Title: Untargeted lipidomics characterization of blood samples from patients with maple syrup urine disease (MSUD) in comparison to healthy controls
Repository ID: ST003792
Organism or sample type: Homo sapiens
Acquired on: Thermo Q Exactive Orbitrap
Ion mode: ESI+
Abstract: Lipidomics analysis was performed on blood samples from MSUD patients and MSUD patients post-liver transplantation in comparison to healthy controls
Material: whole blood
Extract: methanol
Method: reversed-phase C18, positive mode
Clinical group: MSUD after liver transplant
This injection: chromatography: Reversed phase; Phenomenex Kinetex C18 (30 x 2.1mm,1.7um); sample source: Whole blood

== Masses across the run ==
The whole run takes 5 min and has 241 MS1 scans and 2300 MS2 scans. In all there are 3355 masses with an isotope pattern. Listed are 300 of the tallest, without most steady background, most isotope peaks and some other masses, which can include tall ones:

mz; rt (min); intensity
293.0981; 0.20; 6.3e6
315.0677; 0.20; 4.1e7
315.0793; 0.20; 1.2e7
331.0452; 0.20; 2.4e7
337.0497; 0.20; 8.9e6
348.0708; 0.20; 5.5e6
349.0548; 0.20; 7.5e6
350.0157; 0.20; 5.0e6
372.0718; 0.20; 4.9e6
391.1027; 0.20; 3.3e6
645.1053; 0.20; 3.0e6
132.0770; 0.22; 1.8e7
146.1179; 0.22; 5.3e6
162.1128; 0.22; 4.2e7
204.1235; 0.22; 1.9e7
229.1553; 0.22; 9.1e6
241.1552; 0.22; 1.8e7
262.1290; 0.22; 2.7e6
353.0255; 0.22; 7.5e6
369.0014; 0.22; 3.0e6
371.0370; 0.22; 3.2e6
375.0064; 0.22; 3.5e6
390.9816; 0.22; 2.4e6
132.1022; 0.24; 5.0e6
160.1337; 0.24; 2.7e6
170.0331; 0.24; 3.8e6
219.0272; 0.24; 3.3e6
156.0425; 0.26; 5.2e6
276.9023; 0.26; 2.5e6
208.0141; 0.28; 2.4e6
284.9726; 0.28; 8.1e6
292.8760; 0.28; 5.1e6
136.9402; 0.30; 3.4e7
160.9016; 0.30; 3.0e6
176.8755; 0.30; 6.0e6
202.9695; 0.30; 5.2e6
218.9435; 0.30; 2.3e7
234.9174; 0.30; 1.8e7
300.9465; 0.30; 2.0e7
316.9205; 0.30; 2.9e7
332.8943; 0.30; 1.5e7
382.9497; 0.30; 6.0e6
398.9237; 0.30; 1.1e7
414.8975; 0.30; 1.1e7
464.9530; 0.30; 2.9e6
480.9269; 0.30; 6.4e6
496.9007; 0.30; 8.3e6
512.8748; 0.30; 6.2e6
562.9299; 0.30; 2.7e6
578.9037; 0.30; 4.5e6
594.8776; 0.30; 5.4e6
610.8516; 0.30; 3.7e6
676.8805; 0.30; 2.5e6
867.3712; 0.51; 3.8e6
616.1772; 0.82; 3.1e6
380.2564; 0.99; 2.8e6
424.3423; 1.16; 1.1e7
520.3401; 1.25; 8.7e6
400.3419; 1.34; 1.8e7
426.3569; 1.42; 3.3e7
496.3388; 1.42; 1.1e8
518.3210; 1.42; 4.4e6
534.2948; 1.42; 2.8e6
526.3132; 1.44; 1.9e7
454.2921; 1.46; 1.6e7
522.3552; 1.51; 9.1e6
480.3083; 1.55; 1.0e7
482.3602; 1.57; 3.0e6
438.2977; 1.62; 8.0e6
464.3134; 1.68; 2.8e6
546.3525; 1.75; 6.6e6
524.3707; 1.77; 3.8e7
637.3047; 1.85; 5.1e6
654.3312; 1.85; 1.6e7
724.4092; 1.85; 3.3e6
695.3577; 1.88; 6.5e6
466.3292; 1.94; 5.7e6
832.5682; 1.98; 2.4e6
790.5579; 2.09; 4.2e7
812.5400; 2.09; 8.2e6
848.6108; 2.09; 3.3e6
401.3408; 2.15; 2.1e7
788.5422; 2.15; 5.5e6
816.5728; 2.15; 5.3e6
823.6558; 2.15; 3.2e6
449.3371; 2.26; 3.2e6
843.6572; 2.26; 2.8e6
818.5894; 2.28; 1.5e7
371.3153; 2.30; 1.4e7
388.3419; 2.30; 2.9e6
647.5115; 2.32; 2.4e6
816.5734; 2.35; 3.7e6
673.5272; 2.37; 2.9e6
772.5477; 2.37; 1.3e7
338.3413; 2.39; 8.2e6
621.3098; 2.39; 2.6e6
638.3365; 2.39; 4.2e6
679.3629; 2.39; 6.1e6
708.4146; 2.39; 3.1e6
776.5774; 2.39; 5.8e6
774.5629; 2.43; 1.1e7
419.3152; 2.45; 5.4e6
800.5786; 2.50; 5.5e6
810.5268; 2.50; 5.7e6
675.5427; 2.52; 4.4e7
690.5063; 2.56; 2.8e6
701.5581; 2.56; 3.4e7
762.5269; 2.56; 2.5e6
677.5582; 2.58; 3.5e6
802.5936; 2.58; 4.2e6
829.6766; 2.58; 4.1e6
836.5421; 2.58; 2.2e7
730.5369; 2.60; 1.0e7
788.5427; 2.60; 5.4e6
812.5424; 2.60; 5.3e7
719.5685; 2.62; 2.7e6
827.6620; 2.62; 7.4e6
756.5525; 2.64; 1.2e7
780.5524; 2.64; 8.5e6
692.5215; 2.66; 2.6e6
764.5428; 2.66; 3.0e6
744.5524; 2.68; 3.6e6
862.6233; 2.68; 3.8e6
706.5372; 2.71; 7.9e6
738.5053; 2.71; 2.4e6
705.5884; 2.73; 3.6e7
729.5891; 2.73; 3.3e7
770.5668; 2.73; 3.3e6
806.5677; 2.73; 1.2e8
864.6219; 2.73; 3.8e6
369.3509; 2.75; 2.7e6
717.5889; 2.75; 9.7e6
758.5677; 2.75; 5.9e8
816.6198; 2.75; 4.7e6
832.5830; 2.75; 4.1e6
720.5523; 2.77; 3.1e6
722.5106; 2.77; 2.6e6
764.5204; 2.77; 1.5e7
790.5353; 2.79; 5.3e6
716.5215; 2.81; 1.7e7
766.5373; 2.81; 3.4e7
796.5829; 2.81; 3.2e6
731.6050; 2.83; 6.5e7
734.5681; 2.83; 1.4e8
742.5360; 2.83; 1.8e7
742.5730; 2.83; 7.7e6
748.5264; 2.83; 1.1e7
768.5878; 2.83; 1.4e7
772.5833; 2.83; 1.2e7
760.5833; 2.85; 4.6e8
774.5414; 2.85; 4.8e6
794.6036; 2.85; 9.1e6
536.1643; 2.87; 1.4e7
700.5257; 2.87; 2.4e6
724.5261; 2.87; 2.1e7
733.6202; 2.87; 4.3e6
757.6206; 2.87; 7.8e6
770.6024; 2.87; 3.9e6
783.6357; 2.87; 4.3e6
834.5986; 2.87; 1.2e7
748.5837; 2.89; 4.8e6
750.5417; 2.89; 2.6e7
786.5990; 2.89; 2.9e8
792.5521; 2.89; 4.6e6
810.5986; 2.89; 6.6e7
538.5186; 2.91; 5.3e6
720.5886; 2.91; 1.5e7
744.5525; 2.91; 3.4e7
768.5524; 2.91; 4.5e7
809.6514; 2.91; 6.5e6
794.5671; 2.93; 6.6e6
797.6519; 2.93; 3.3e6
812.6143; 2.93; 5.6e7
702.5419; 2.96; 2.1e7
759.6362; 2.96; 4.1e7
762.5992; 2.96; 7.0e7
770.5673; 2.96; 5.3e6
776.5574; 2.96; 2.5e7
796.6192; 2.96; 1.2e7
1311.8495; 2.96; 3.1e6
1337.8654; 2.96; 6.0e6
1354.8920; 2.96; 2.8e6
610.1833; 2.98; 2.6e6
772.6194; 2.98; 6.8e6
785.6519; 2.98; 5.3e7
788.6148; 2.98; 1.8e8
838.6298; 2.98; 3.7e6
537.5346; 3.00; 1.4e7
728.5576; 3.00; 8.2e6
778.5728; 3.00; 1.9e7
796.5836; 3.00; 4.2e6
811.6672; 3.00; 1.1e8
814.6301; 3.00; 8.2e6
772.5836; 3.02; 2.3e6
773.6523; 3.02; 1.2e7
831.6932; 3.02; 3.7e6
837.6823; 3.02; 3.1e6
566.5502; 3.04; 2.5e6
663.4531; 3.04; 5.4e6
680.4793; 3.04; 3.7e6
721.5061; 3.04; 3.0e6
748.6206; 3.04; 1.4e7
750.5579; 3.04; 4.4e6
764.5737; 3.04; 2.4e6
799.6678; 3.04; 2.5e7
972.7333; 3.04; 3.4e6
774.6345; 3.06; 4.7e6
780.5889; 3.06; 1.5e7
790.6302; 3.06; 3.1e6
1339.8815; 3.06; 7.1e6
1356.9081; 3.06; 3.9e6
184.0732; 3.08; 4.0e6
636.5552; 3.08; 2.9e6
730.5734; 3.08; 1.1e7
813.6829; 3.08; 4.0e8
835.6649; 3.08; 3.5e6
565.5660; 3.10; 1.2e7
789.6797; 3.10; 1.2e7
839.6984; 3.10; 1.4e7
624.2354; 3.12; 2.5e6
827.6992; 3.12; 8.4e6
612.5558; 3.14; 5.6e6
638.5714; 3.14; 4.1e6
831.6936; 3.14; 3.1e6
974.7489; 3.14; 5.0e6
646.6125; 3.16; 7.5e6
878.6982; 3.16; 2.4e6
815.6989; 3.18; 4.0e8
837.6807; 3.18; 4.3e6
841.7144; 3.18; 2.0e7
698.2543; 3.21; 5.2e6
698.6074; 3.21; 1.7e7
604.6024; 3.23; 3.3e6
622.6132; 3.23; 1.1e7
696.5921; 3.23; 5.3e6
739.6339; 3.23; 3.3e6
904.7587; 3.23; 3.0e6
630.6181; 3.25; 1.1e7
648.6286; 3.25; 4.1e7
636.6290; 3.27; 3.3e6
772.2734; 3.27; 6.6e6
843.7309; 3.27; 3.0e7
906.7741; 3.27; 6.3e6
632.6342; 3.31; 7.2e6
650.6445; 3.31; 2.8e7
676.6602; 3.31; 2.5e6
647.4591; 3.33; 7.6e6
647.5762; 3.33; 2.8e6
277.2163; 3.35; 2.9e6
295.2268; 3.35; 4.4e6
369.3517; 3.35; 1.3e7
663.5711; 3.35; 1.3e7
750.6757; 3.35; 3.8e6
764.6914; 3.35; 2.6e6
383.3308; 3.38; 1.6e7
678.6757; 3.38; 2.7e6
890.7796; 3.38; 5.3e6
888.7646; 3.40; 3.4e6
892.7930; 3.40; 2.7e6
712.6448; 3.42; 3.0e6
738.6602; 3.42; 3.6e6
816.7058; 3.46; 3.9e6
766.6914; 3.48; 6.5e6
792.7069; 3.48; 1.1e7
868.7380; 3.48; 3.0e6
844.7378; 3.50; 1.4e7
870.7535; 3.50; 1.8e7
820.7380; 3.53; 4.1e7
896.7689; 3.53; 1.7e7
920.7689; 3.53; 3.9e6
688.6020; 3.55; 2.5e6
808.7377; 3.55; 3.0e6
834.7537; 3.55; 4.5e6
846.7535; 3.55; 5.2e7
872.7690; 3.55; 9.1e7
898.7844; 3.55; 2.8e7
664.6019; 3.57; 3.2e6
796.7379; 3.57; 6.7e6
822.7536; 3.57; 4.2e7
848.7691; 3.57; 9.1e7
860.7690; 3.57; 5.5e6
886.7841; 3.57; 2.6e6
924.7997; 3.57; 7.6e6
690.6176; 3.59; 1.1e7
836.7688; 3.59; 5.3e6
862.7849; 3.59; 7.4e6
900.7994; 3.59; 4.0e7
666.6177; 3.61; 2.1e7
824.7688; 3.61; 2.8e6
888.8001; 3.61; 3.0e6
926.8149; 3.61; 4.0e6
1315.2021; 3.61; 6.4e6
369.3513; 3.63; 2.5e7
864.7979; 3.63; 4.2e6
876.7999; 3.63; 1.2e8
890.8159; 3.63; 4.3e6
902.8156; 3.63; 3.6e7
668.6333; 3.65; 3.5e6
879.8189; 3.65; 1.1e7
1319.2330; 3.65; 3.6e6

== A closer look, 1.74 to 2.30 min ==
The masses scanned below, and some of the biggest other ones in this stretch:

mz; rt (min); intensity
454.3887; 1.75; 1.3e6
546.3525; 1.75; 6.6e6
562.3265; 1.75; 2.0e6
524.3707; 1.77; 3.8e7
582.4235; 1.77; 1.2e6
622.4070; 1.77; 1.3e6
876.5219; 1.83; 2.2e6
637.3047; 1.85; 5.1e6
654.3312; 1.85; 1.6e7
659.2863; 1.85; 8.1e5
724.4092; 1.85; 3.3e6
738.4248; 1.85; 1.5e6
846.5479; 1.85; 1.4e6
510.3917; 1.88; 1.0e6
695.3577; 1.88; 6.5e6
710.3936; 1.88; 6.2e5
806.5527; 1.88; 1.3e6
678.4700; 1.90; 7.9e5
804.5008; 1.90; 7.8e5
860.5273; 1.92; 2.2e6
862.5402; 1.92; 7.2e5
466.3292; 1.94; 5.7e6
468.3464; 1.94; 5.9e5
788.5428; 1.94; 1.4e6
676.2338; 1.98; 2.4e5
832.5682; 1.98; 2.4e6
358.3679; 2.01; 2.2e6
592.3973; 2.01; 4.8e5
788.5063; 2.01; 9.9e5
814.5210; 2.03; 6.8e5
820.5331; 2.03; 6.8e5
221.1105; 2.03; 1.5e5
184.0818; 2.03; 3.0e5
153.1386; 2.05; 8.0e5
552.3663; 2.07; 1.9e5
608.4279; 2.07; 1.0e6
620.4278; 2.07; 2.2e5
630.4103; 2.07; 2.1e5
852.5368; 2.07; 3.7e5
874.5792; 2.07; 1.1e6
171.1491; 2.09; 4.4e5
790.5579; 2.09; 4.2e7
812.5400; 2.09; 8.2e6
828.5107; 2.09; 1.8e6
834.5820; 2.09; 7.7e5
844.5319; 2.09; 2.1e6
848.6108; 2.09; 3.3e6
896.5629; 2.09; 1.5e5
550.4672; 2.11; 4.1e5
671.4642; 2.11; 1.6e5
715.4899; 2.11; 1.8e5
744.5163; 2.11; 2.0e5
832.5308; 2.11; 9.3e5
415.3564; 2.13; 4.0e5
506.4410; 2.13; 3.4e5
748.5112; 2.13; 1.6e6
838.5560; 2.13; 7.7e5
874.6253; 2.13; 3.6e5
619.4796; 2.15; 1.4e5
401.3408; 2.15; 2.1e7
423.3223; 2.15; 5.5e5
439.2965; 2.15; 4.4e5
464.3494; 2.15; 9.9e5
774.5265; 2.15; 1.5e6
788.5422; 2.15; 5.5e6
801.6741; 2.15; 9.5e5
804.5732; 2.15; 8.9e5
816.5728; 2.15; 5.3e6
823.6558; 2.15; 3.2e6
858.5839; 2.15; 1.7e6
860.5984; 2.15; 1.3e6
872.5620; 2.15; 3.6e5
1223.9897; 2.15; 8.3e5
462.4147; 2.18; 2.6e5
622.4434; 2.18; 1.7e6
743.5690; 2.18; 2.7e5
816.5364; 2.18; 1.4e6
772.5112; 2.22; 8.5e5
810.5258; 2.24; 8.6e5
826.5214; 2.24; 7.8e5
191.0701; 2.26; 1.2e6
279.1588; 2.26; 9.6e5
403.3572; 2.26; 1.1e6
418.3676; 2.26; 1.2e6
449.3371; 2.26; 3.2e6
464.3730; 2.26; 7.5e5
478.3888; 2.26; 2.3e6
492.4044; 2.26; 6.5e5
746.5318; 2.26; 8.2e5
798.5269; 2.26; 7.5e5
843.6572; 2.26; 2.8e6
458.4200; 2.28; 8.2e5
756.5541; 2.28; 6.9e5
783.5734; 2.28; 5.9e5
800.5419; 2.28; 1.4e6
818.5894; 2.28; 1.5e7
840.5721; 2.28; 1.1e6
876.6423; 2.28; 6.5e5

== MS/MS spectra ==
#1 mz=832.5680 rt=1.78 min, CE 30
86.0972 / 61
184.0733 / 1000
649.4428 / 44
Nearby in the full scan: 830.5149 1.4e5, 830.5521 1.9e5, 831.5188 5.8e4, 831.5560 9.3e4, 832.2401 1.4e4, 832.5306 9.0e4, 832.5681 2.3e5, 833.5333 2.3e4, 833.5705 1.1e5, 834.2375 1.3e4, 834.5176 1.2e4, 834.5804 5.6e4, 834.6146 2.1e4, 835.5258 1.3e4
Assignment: C44H83NO11P+; most likely C44H82NO11P as [M+H]+. No structure assigned.
Assigned peaks:
- 184.0733 = C5H15NO4P+
- 86.0972 = C5H12N+
Ranked candidates for C44H82NO11P [M+H]+:
- 0.10 p-isopgf2-pc, CCCCCCCCCCCCCCCC(=O)OCC(COP(=O)([O-])OCC[N+](C)(C)C)OC(=O)CCCC=CCC1C(O)CC(O)C1C=CC(O)CCCCC
- 0.03 CCCCCCCCCCCCCCCC(=O)OC(COC(=O)CCCCCCC1C(O)CC(=O)C1C=CC(O)CCCCC)COP(=O)([O-])OCC[N+](C)(C)C
- 0.87 other

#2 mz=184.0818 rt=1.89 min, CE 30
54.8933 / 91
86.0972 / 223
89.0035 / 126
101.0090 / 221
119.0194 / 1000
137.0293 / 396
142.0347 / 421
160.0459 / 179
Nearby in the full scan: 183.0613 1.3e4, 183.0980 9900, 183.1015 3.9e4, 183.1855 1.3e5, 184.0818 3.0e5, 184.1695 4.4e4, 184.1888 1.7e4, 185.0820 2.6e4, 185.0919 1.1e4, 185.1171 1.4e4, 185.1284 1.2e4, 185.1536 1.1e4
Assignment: Likely magnesium adduct ion: MgC7H14NO3+.

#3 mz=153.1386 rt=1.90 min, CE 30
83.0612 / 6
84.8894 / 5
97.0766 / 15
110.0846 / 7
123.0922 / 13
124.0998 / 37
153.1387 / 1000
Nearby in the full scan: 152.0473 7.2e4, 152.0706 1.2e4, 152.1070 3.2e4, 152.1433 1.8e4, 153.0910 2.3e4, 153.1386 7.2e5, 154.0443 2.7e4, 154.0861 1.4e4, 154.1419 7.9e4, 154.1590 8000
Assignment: Ion formula C9H17N2+; adduct and structure open.
Assigned peaks:
- 153.1387 = C9H17N2+ (precursor)
- 123.0922 = C7H11N2+ (loss of C2H6)
- 97.0766 = C5H9N2+ (loss of C4H8)
- 83.0612 = C4H7N2+ (loss of C5H10)

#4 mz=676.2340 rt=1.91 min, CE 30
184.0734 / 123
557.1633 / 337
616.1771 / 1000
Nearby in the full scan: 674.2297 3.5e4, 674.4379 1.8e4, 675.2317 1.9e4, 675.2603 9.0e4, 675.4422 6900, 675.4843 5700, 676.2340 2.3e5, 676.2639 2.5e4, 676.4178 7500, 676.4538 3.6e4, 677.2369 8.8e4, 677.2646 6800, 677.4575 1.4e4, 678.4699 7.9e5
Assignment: Ranked ion formulas (unconfirmed): C22H48NO18P2+, score 0.11; C27H44NNaO15P+, score 0.11.

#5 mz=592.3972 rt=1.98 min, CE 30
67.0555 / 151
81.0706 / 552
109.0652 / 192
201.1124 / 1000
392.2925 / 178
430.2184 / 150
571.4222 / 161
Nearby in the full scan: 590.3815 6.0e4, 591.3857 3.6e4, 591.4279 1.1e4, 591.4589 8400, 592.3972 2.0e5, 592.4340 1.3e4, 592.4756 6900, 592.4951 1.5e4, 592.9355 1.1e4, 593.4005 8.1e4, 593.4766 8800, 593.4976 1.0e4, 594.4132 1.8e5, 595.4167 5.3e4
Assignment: Tentative composition C30H59NO8P+.
Assigned peaks:
- 392.2925 = C20H43NO4P+
- 201.1124 = C10H17O4+
- 109.0652 = C7H9O+
- 81.0706 = C6H9+
- 67.0555 = C5H7+

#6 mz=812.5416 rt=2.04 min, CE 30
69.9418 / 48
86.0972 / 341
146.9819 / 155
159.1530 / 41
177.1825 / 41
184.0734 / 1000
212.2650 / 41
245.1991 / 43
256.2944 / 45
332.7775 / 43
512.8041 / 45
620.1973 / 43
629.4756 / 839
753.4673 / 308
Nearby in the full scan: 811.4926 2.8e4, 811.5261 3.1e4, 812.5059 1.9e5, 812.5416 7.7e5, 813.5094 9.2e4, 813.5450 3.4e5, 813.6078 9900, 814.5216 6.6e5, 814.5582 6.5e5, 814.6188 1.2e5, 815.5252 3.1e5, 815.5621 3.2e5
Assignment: Ion formula C42H80NNaO10P+; adduct and structure open. Class: Glycerophospholipids. This ion alone may not settle the call.
Assigned peaks:
- 146.9819 = C2H5NaO4P+
- 86.0972 = C5H12N+

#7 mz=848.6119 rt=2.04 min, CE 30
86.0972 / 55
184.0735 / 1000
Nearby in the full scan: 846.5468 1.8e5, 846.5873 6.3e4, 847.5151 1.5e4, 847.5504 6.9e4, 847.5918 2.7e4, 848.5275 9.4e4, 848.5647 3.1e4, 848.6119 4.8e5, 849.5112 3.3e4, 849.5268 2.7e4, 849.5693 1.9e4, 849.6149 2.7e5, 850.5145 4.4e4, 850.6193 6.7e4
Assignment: Ion formula C49H87NO8P+; adduct and structure open. Class: Glycerophospholipids.
Assigned peaks:
- 184.0735 = C5H15NO4P+
- 86.0972 = C5H12N+

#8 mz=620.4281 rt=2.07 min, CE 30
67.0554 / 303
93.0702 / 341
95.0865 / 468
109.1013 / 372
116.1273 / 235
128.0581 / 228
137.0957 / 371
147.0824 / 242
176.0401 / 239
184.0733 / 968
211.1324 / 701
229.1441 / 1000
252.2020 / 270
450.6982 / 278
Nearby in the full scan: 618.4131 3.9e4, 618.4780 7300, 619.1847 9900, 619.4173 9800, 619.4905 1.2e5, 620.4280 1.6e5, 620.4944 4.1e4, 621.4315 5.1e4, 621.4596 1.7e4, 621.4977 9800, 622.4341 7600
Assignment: PC 24:1, C32H62NO8P, [M+H]+; phosphatidylcholine by its class-specific fragments. Only the total of carbons and double bonds is known.
Assigned peaks:
- 229.1441 = C12H21O4+
- 184.0733 = C5H15NO4P+
- 109.1013 = C8H13+
- 95.0865 = C7H11+
- 93.0702 = C7H9+
- 67.0554 = C5H7+

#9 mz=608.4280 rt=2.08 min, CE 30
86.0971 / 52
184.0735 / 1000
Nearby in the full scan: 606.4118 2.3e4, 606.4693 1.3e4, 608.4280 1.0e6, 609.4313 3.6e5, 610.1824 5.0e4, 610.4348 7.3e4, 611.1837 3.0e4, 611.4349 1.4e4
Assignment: Probably PC 23:0, C31H62NO8P, as [M+H]+.
Assigned peaks:
- 184.0735 = C5H15NO4P+
- 86.0971 = C5H12N+

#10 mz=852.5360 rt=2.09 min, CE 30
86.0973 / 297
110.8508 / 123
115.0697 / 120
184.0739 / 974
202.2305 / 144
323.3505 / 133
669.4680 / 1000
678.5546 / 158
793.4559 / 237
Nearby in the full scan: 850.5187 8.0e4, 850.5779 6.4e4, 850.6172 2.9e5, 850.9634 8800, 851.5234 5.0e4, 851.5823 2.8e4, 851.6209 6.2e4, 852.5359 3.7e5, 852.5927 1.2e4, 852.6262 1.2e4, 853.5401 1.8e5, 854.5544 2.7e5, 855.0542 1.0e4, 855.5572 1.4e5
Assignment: Tentative composition C44H80NNaO11P+. This ion alone may not settle the call.
Assigned peaks:
- 86.0973 = C5H12N+

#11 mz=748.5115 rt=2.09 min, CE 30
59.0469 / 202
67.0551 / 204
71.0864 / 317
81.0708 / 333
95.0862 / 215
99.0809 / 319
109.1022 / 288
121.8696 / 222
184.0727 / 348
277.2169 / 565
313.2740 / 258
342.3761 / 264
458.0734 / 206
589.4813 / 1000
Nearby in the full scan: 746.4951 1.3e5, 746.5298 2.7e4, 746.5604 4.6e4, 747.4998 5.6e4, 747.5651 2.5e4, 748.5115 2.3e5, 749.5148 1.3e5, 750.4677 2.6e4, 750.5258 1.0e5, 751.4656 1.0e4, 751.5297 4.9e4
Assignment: Tentative composition C39H75NO10P+. A better scan would help confirm this.
Assigned peaks:
- 342.3761 = C22H48NO+
- 313.2740 = C19H37O3+
- 277.2169 = C18H29O2+
- 109.1022 = C8H13+
- 99.0809 = C6H11O+
- 95.0862 = C7H11+
- 81.0708 = C6H9+
- 71.0864 = C5H11+
- 67.0551 = C5H7+

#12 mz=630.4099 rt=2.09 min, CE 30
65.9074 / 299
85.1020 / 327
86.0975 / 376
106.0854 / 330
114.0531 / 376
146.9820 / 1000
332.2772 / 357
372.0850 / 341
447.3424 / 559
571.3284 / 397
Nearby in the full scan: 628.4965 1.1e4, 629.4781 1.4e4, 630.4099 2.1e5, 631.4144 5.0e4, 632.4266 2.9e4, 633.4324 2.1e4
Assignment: Appears at about the same time as scan 9, and the two masses fit one molecule, C31H62NO8P, as [M+H]+ there and [M+Na]+ here. So this ion is probably C31H62NNaO8P+.
Assigned peaks:
- 146.9820 = C2H5NaO4P+
- 114.0531 = C3H9NNaO2+
- 86.0975 = C5H12N+
- 85.1020 = C6H13+

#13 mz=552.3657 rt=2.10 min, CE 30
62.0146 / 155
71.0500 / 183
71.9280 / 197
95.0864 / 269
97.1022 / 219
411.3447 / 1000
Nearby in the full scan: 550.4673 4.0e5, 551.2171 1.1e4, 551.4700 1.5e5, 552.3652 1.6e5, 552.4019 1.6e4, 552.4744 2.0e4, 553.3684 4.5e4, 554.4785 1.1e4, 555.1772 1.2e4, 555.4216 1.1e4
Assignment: Tentative composition C27H55NO8P+. A better scan would help confirm this.

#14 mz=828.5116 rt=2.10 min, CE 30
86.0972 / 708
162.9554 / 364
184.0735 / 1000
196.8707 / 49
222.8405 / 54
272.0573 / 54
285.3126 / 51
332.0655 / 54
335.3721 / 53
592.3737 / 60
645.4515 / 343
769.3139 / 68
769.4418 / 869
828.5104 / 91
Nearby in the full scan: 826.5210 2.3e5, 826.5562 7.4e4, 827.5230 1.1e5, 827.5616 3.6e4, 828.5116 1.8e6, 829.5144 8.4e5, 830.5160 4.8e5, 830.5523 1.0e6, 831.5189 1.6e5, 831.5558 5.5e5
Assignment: Elutes with scan 6, and the two masses fit one molecule, C42H80NO10P, as [M+Na]+ there and [M+K]+ here. That would make the ion C42H80KNO10P+.
Assigned peaks:
- 828.5104 = C42H80KNO10P+ (precursor)
- 769.4418 = C39H71KO10P+ (loss of C3H9N)
- 272.0573 = C14H10NO5+
- 86.0972 = C5H12N+

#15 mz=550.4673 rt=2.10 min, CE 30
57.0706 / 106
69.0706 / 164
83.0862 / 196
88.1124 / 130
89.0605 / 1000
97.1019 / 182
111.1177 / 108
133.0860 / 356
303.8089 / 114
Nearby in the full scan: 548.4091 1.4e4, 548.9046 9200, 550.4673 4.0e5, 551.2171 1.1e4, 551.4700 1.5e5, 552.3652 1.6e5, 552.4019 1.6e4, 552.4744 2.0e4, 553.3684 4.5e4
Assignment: Ion formula C30H64NO7+; adduct and structure open.
Assigned peaks:
- 111.1177 = C8H15+
- 97.1019 = C7H13+
- 83.0862 = C6H11+
- 69.0706 = C5H9+
- 57.0706 = C4H9+

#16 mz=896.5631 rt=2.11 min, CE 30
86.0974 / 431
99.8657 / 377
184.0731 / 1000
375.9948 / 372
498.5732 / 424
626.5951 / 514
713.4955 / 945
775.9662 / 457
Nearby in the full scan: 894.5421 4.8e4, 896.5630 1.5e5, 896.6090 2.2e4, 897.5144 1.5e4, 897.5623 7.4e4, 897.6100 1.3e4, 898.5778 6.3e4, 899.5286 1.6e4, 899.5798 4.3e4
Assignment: Tentative composition C48H83NO12P+.
Assigned peaks:
- 713.4955 = C43H70O6P+
- 86.0974 = C5H12N+

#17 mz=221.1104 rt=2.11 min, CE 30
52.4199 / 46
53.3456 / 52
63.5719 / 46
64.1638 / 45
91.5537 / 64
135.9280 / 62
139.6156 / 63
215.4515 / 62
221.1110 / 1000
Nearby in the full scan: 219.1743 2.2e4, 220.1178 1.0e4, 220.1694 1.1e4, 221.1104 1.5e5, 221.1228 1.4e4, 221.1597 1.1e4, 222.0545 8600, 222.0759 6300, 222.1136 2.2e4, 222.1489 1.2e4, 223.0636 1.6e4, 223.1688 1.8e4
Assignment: Tentative composition C12H17N2S+. A better scan would help confirm this.

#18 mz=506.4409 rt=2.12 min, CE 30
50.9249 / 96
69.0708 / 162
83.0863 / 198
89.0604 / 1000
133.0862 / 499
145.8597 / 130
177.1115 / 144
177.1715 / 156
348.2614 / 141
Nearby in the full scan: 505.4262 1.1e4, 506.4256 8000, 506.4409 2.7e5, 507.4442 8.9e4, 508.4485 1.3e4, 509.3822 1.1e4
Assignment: [M+NH4]+ of C28H56O6; probably CCCCCCCCC=CCCCCCCCCOCCOCCOCCOCCOCCO or a near isomer.
Assigned peaks:
- 83.0863 = C6H11+
- 69.0708 = C5H9+

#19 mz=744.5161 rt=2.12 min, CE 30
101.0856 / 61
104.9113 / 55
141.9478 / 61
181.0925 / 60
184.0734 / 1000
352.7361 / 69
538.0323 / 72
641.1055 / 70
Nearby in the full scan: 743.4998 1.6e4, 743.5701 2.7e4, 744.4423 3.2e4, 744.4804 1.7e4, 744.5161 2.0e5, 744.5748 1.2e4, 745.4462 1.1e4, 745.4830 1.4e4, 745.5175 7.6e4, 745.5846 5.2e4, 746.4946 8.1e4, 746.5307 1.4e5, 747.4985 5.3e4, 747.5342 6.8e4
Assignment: Probably PC 32:3;O, C40H74NO9P, as [M+H]+.
Assigned peaks:
- 184.0734 = C5H15NO4P+

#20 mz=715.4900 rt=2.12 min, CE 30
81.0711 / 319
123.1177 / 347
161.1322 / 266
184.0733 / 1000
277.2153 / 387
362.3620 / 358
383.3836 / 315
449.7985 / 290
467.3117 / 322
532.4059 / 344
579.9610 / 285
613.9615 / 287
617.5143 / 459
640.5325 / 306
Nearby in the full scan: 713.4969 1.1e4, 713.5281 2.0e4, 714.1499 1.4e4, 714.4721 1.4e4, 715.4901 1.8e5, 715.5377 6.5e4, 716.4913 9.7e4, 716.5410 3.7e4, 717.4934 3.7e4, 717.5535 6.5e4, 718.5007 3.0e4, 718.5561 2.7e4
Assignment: By mass alone: 123.1177 C9H15+, 81.0711 C6H9+.

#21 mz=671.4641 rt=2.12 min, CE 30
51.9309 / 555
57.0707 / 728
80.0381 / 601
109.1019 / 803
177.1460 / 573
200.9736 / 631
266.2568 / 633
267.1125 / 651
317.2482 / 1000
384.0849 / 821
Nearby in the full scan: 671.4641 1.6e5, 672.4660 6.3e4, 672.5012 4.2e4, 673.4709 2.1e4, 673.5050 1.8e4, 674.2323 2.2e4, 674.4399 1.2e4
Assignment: A weak lead: PA 34:3, C37H67O8P, [M+H]+.
Assigned peaks:
- 317.2482 = C21H33O2+
- 109.1019 = C8H13+
- 57.0707 = C4H9+

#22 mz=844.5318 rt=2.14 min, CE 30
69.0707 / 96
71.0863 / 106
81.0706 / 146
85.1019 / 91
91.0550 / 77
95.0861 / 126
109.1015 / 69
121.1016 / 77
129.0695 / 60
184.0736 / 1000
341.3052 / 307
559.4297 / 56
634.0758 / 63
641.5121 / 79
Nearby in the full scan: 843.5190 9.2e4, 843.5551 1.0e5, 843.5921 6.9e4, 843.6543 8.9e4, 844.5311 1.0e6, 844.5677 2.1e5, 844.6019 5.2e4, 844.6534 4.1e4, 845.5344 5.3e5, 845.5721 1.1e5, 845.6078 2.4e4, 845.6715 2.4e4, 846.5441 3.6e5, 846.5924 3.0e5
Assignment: Probably PS 38:4;O2, C44H78NO12P, as [M+H]+. A better scan would help confirm this.
Assigned peaks:
- 559.4297 = C35H60O3P+
- 341.3052 = C21H41O3+
- 184.0736 = C5H15NO4P+
- 121.1016 = C9H13+
- 109.1015 = C8H13+
- 95.0861 = C7H11+
- 91.0550 = C7H7+
- 85.1019 = C6H13+
- 81.0706 = C6H9+
- 71.0863 = C5H11+
- 69.0707 = C5H9+

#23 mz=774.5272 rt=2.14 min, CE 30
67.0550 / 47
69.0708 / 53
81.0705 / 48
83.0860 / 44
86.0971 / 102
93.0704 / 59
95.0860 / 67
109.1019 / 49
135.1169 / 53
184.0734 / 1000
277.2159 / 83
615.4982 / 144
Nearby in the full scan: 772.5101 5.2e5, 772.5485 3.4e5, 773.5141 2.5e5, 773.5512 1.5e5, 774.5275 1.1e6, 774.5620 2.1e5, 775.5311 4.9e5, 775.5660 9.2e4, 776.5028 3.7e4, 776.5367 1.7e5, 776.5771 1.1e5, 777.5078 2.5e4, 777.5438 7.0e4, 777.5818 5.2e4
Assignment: C41H77NO10P+; most likely C41H76NO10P as [M+H]+. No structure assigned.
Assigned peaks:
- 184.0734 = C5H15NO4P+
- 135.1169 = C10H15+
- 109.1019 = C8H13+
- 95.0860 = C7H11+
- 93.0704 = C7H9+
- 86.0971 = C5H12N+
- 83.0860 = C6H11+
- 81.0705 = C6H9+
- 69.0708 = C5H9+
- 67.0550 = C5H7+

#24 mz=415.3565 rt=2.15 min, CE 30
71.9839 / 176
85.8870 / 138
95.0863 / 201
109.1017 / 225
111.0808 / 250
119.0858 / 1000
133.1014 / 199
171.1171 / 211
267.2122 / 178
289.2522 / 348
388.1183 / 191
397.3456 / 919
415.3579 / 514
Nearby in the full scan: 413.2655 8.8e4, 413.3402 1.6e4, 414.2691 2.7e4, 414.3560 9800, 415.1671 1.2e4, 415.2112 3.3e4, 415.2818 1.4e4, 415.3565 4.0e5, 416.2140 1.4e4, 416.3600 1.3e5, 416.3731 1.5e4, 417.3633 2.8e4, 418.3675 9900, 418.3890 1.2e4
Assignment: Ion formula C28H47O2+; adduct and structure open.
Assigned peaks:
- 415.3579 = C28H47O2+ (precursor)
- 171.1171 = C13H15+
- 133.1014 = C10H13+
- 119.0858 = C9H11+
- 111.0808 = C7H11O+
- 109.1017 = C8H13+
- 95.0863 = C7H11+
Ranked candidates for C28H46O2 [M+H]+:
- 0.15 4alpha-formyl-5alpha-cholest-7-en-3beta-ol, CC(C)CCCC(C)C1CCC2C3=CCC4C(C=O)C(O)CCC4(C)C3CCC21C
- 0.06 CC(C)CCCC(C)C1CC(=O)C2=C3C(C)CC4CC(O)CCC4(C)C3CCC21C
- 0.04 CC(C)CCCC(C)C1CCC2C3=C(CCC21C)C1(C)CCC(C)(O)C(=O)C1CC3
- 0.75 other

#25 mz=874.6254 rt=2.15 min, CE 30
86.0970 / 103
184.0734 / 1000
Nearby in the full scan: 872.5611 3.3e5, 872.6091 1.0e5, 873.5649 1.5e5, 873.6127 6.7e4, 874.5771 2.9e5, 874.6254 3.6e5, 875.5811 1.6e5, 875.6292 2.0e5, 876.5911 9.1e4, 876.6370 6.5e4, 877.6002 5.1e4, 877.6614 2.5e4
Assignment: C51H89NO8P+; most likely C51H88NO8P as [M+H]+. No structure assigned.
Assigned peaks:
- 184.0734 = C5H15NO4P+
- 86.0970 = C5H12N+

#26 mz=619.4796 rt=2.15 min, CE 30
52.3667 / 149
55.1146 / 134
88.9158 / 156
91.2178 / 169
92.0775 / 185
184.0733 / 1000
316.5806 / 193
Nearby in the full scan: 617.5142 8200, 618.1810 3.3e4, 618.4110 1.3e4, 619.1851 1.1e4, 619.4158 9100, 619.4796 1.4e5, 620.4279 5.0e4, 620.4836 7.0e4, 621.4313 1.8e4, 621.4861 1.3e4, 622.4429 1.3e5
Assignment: Tentative composition C33H68N2O6P+.

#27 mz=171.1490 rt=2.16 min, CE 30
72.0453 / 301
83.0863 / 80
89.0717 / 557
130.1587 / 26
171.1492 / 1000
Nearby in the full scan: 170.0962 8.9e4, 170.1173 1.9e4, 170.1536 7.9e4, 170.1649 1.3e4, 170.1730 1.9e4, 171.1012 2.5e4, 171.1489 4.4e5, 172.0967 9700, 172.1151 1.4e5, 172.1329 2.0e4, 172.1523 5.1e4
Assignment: C9H19N2O+; most likely C9H18N2O as [M+H]+. No structure assigned.
Assigned peaks:
- 171.1492 = C9H19N2O+ (precursor)
- 89.0717 = C3H9N2O+ (loss of C6H10)
- 83.0863 = C6H11+ (loss of C3H8N2O)
- 72.0453 = C3H6NO+ (loss of C6H13N)
Ranked candidates for C9H18N2O [M+H]+:
- 0.36 3-Cyclohexyl-1,1-dimethylurea, CN(C)C(=O)NC1CCCCC1
- 0.64 other

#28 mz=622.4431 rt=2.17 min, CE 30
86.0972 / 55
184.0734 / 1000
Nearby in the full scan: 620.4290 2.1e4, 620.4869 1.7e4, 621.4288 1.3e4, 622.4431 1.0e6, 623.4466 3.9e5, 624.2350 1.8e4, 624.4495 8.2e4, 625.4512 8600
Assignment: Ion formula C32H65NO8P+; adduct and structure open.
Assigned peaks:
- 184.0734 = C5H15NO4P+
- 86.0972 = C5H12N+

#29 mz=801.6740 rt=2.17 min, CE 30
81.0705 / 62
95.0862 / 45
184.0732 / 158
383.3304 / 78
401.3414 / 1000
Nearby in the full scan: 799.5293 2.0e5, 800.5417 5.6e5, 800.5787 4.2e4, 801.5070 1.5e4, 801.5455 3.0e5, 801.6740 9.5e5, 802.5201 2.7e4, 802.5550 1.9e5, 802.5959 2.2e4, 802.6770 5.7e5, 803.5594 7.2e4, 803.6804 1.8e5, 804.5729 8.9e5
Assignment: Tentative composition C54H89O4+. This ion alone may not settle the call.

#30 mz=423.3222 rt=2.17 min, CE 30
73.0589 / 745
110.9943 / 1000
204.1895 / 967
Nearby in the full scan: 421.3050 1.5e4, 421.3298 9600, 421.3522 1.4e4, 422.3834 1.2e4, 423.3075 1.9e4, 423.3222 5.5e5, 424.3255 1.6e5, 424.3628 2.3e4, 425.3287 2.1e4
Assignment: Tentative composition C27H44NaO2+. This ion alone may not settle the call. Much of the strong signal is not assigned to this ion.

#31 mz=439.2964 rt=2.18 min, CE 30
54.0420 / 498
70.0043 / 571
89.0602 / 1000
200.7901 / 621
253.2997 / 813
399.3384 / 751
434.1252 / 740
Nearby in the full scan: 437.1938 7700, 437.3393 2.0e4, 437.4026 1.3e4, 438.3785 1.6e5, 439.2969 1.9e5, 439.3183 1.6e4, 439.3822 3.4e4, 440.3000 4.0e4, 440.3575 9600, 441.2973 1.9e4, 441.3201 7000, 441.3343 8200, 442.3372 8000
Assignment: Elutes with scan 30, and the two masses fit one molecule, C27H44O2, as [M+Na]+ there and [M+K]+ here. The ion is then C27H44KO2+.

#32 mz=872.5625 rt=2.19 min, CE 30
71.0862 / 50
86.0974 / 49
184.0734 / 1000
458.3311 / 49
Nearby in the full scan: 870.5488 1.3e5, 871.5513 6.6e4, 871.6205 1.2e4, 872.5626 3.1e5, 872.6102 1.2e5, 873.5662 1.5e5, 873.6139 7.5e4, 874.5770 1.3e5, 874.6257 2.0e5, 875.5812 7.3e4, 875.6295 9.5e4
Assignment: Tentative composition C46H83NO12P+.
Assigned peaks:
- 458.3311 = C28H44NO4+
- 184.0734 = C5H15NO4P+
- 86.0974 = C5H12N+
- 71.0862 = C5H11+

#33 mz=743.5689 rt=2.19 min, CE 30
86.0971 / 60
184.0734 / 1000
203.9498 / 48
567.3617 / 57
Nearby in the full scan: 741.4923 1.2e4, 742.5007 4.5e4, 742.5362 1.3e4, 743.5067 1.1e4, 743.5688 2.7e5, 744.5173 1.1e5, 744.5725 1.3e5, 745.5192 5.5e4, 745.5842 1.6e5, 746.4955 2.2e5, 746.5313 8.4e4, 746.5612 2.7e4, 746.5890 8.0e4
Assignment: Tentative composition C41H80N2O7P+.
Assigned peaks:
- 184.0734 = C5H15NO4P+
- 86.0971 = C5H12N+

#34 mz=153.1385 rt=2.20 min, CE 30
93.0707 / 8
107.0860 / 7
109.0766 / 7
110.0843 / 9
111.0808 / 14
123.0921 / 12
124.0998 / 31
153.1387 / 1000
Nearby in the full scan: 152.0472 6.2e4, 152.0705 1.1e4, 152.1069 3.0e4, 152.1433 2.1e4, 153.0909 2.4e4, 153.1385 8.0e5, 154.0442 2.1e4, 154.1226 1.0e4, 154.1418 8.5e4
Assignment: Ion formula C9H17N2+; adduct and structure open.
Assigned peaks:
- 153.1387 = C9H17N2+ (precursor)
- 123.0921 = C7H11N2+ (loss of C2H6)
- 109.0766 = C6H9N2+ (loss of C3H8)
- 107.0860 = C8H11+ (loss of CH6N2)
- 93.0707 = C7H9+ (loss of C2H8N2)

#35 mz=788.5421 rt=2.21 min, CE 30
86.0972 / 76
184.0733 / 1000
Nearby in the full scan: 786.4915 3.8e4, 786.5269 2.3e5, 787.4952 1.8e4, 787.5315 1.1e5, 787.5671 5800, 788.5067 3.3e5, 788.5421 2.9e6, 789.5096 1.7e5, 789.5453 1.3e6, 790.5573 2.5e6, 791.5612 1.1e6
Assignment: Probably PS 36:2, C42H78NO10P, as [M+H]+.
Assigned peaks:
- 184.0733 = C5H15NO4P+
- 86.0972 = C5H12N+

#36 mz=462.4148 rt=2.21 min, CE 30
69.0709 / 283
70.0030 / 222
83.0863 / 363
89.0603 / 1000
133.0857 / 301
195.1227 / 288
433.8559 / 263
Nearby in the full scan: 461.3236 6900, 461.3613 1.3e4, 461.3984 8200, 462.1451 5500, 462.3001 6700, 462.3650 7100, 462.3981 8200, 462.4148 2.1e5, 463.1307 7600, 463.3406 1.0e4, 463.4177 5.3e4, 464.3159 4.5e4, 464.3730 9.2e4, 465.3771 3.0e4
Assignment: [M+NH4]+ of C26H52O5; a weak lead is 2-[2-[2-(2-octadec-9-enoxyethoxy)ethoxy]ethoxy]ethanol, CCCCCCCCC=CCCCCCCCCOCCOCCOCCOCCO or something close to it.
Assigned peaks:
- 195.1227 = C8H19O5+
- 83.0863 = C6H11+
- 69.0709 = C5H9+

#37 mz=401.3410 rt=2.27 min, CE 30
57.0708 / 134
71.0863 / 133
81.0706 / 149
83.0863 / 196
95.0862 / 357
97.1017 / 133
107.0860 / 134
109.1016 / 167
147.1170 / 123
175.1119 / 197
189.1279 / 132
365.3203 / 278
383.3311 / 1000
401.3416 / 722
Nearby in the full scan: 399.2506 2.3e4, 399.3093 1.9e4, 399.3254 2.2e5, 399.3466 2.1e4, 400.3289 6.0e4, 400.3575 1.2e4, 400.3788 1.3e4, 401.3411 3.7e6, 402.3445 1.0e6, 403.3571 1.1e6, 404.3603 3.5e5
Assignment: Comes out with scan 30, and together they fit one molecule, C27H44O2, as [M+Na]+ there and [M+H]+ here. That would make the ion C27H45O2+.
Assigned peaks:
- 401.3416 = C27H45O2+ (precursor)
- 383.3311 = C27H43O+ (loss of H2O)
- 189.1279 = C13H17O+
- 175.1119 = C12H15O+
- 147.1170 = C11H15+
- 109.1016 = C8H13+
- 107.0860 = C8H11+
- 97.1017 = C7H13+
- 95.0862 = C7H11+
- 83.0863 = C6H11+
- 81.0706 = C6H9+
- 71.0863 = C5H11+
- 57.0708 = C4H9+

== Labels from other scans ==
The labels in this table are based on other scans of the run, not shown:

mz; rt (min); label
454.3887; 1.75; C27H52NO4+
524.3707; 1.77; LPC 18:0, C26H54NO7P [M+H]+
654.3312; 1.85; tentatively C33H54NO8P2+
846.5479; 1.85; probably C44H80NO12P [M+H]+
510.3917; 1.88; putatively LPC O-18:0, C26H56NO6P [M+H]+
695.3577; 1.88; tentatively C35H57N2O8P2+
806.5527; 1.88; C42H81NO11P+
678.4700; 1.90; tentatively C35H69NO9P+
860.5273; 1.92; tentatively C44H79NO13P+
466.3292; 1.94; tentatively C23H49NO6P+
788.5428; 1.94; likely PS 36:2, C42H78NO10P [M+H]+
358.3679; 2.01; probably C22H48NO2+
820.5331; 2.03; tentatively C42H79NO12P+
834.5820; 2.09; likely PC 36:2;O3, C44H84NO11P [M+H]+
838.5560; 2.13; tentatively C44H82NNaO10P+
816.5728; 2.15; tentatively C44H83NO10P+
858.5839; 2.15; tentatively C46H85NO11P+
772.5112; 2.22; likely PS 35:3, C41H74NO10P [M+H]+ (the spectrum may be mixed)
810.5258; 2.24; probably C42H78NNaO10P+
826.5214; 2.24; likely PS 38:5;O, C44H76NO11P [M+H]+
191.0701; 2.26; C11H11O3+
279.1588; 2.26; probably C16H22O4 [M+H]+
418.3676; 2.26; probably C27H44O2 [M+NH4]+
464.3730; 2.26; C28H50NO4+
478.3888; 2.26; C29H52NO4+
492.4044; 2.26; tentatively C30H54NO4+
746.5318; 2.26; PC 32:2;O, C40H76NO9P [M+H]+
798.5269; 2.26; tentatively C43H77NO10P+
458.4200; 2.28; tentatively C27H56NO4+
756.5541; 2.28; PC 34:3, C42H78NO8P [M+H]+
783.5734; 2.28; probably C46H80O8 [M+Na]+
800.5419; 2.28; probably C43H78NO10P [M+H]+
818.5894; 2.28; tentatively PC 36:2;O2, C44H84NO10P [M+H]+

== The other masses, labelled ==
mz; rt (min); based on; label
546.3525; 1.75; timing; probably [M+Na]+ of the molecule that gives 524.3707 (LPC 18:0)
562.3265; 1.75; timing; probably [M+K]+ of the molecule that gives 524.3707 (LPC 18:0)
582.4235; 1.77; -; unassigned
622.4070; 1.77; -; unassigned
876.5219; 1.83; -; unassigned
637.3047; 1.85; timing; probably [M+H]+ of the molecule that gives 654.3312 (tentatively C33H50O8P2)
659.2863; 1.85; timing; probably [M+Na]+ of the molecule that gives 654.3312 (tentatively C33H50O8P2)
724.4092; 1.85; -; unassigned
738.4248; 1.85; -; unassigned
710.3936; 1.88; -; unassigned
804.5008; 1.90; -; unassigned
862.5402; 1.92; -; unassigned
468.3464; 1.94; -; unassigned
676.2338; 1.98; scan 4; unassigned
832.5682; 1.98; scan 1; probably C44H82NO11P [M+H]+
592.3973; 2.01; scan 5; tentatively C30H59NO8P+
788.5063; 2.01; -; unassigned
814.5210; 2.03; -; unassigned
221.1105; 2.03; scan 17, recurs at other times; tentatively C12H17N2S+ (perhaps background, or a peak's tail)
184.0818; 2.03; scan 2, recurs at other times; probably a magnesium adduct ion (perhaps background, or a peak's tail)
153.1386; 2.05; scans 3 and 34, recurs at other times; C9H17N2+ (perhaps background, or a peak's tail)
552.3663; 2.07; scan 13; tentatively C27H55NO8P+
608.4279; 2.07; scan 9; likely PC 23:0, C31H62NO8P [M+H]+
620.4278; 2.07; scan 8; PC 24:1, C32H62NO8P [M+H]+
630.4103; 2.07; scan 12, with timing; probably [M+Na]+ of the molecule that gives 608.4279 (likely PC 23:0)
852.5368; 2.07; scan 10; tentatively C44H80NNaO11P+
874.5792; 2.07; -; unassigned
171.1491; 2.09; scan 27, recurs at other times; probably C9H18N2O [M+H]+ (perhaps background, or a peak's tail)
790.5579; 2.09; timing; probably [M+H]+ of the molecule that gives 812.5400 (C42H80NO10P)
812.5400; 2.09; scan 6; probably C42H80NNaO10P+, which with 790.5579 and 828.5107 fits [M+Na]+ of C42H80NO10P
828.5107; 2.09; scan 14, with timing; probably [M+K]+ of the molecule that gives 812.5400 (C42H80NO10P)
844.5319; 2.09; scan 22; likely PS 38:4;O2, C44H78NO12P [M+H]+
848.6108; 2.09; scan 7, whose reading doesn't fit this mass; unassigned
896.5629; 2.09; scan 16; tentatively C48H83NO12P+
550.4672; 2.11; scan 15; C30H64NO7+, in a PEG-type series, so probably a contaminant
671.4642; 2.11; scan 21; tentatively PA 34:3, C37H67O8P [M+H]+
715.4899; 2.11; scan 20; unassigned
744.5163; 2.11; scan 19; likely PC 32:3;O, C40H74NO9P [M+H]+
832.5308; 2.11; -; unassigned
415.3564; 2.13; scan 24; C28H47O2+
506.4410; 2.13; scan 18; likely CCCCCCCCC=CCCCCCCCCOCCOCCOCCOCCOCCO or an isomer, C28H56O6 [M+NH4]+, usually a lab contaminant
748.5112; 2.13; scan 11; tentatively C39H75NO10P+
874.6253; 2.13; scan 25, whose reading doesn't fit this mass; unassigned
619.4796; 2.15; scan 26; tentatively C33H68N2O6P+
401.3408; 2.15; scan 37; C27H45O2+, which with 423.3223, 439.2965, 801.6741 and 823.6558 fits [M+H]+ of C27H44O2
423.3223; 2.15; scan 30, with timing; probably [M+Na]+ of the molecule that gives 401.3408 (C27H44O2)
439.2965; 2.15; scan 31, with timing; probably [M+K]+ of the molecule that gives 401.3408 (C27H44O2)
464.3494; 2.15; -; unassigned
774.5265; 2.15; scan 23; probably C41H76NO10P [M+H]+
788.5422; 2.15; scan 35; likely PS 36:2, C42H78NO10P [M+H]+
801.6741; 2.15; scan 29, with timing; probably [2M+H]+ of the molecule that gives 401.3408 (C27H44O2)
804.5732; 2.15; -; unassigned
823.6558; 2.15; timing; probably [2M+Na]+ of the molecule that gives 401.3408 (C27H44O2)
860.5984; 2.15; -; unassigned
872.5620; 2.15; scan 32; tentatively C46H83NO12P+
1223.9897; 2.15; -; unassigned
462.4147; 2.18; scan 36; tentatively 2-[2-[2-(2-octadec-9-enoxyethoxy)ethoxy]ethoxy]ethanol or an isomer, C26H52O5 [M+NH4]+, usually a lab contaminant
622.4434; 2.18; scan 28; C32H65NO8P+
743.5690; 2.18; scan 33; tentatively C41H80N2O7P+
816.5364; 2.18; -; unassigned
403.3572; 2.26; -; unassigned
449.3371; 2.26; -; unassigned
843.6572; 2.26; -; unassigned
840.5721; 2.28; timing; probably [M+Na]+ of the molecule that gives 818.5894 (tentatively PC 36:2;O2)
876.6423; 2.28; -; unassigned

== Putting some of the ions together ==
- At 1.77 min, 3 masses probably come from one molecule, LPC 18:0 (C26H54NO7P): 524.3707 [M+H]+, 546.3525 [M+Na]+ and 562.3265 [M+K]+.
- At 1.85 min, 3 masses probably come from one molecule, C33H50O8P2: 654.3312 [M+NH4]+, 637.3047 [M+H]+ and 659.2863 [M+Na]+.
- At 2.07 min, 2 masses probably come from one molecule, likely PC 23:0 (C31H62NO8P): 608.4279 [M+H]+ and 630.4103 [M+Na]+.
- At 2.09 min, 3 masses probably come from one molecule, C42H80NO10P: 812.5400 [M+Na]+, 790.5579 [M+H]+ and 828.5107 [M+K]+.
- At 2.15 min, 5 masses probably come from one molecule, C27H44O2: 401.3408 [M+H]+, 423.3223 [M+Na]+, 439.2965 [M+K]+, 801.6741 [2M+H]+ and 823.6558 [2M+Na]+.
- At 2.28 min, 2 masses probably come from one molecule, tentatively PC 36:2;O2 (C44H84NO10P): 818.5894 [M+H]+ and 840.5721 [M+Na]+.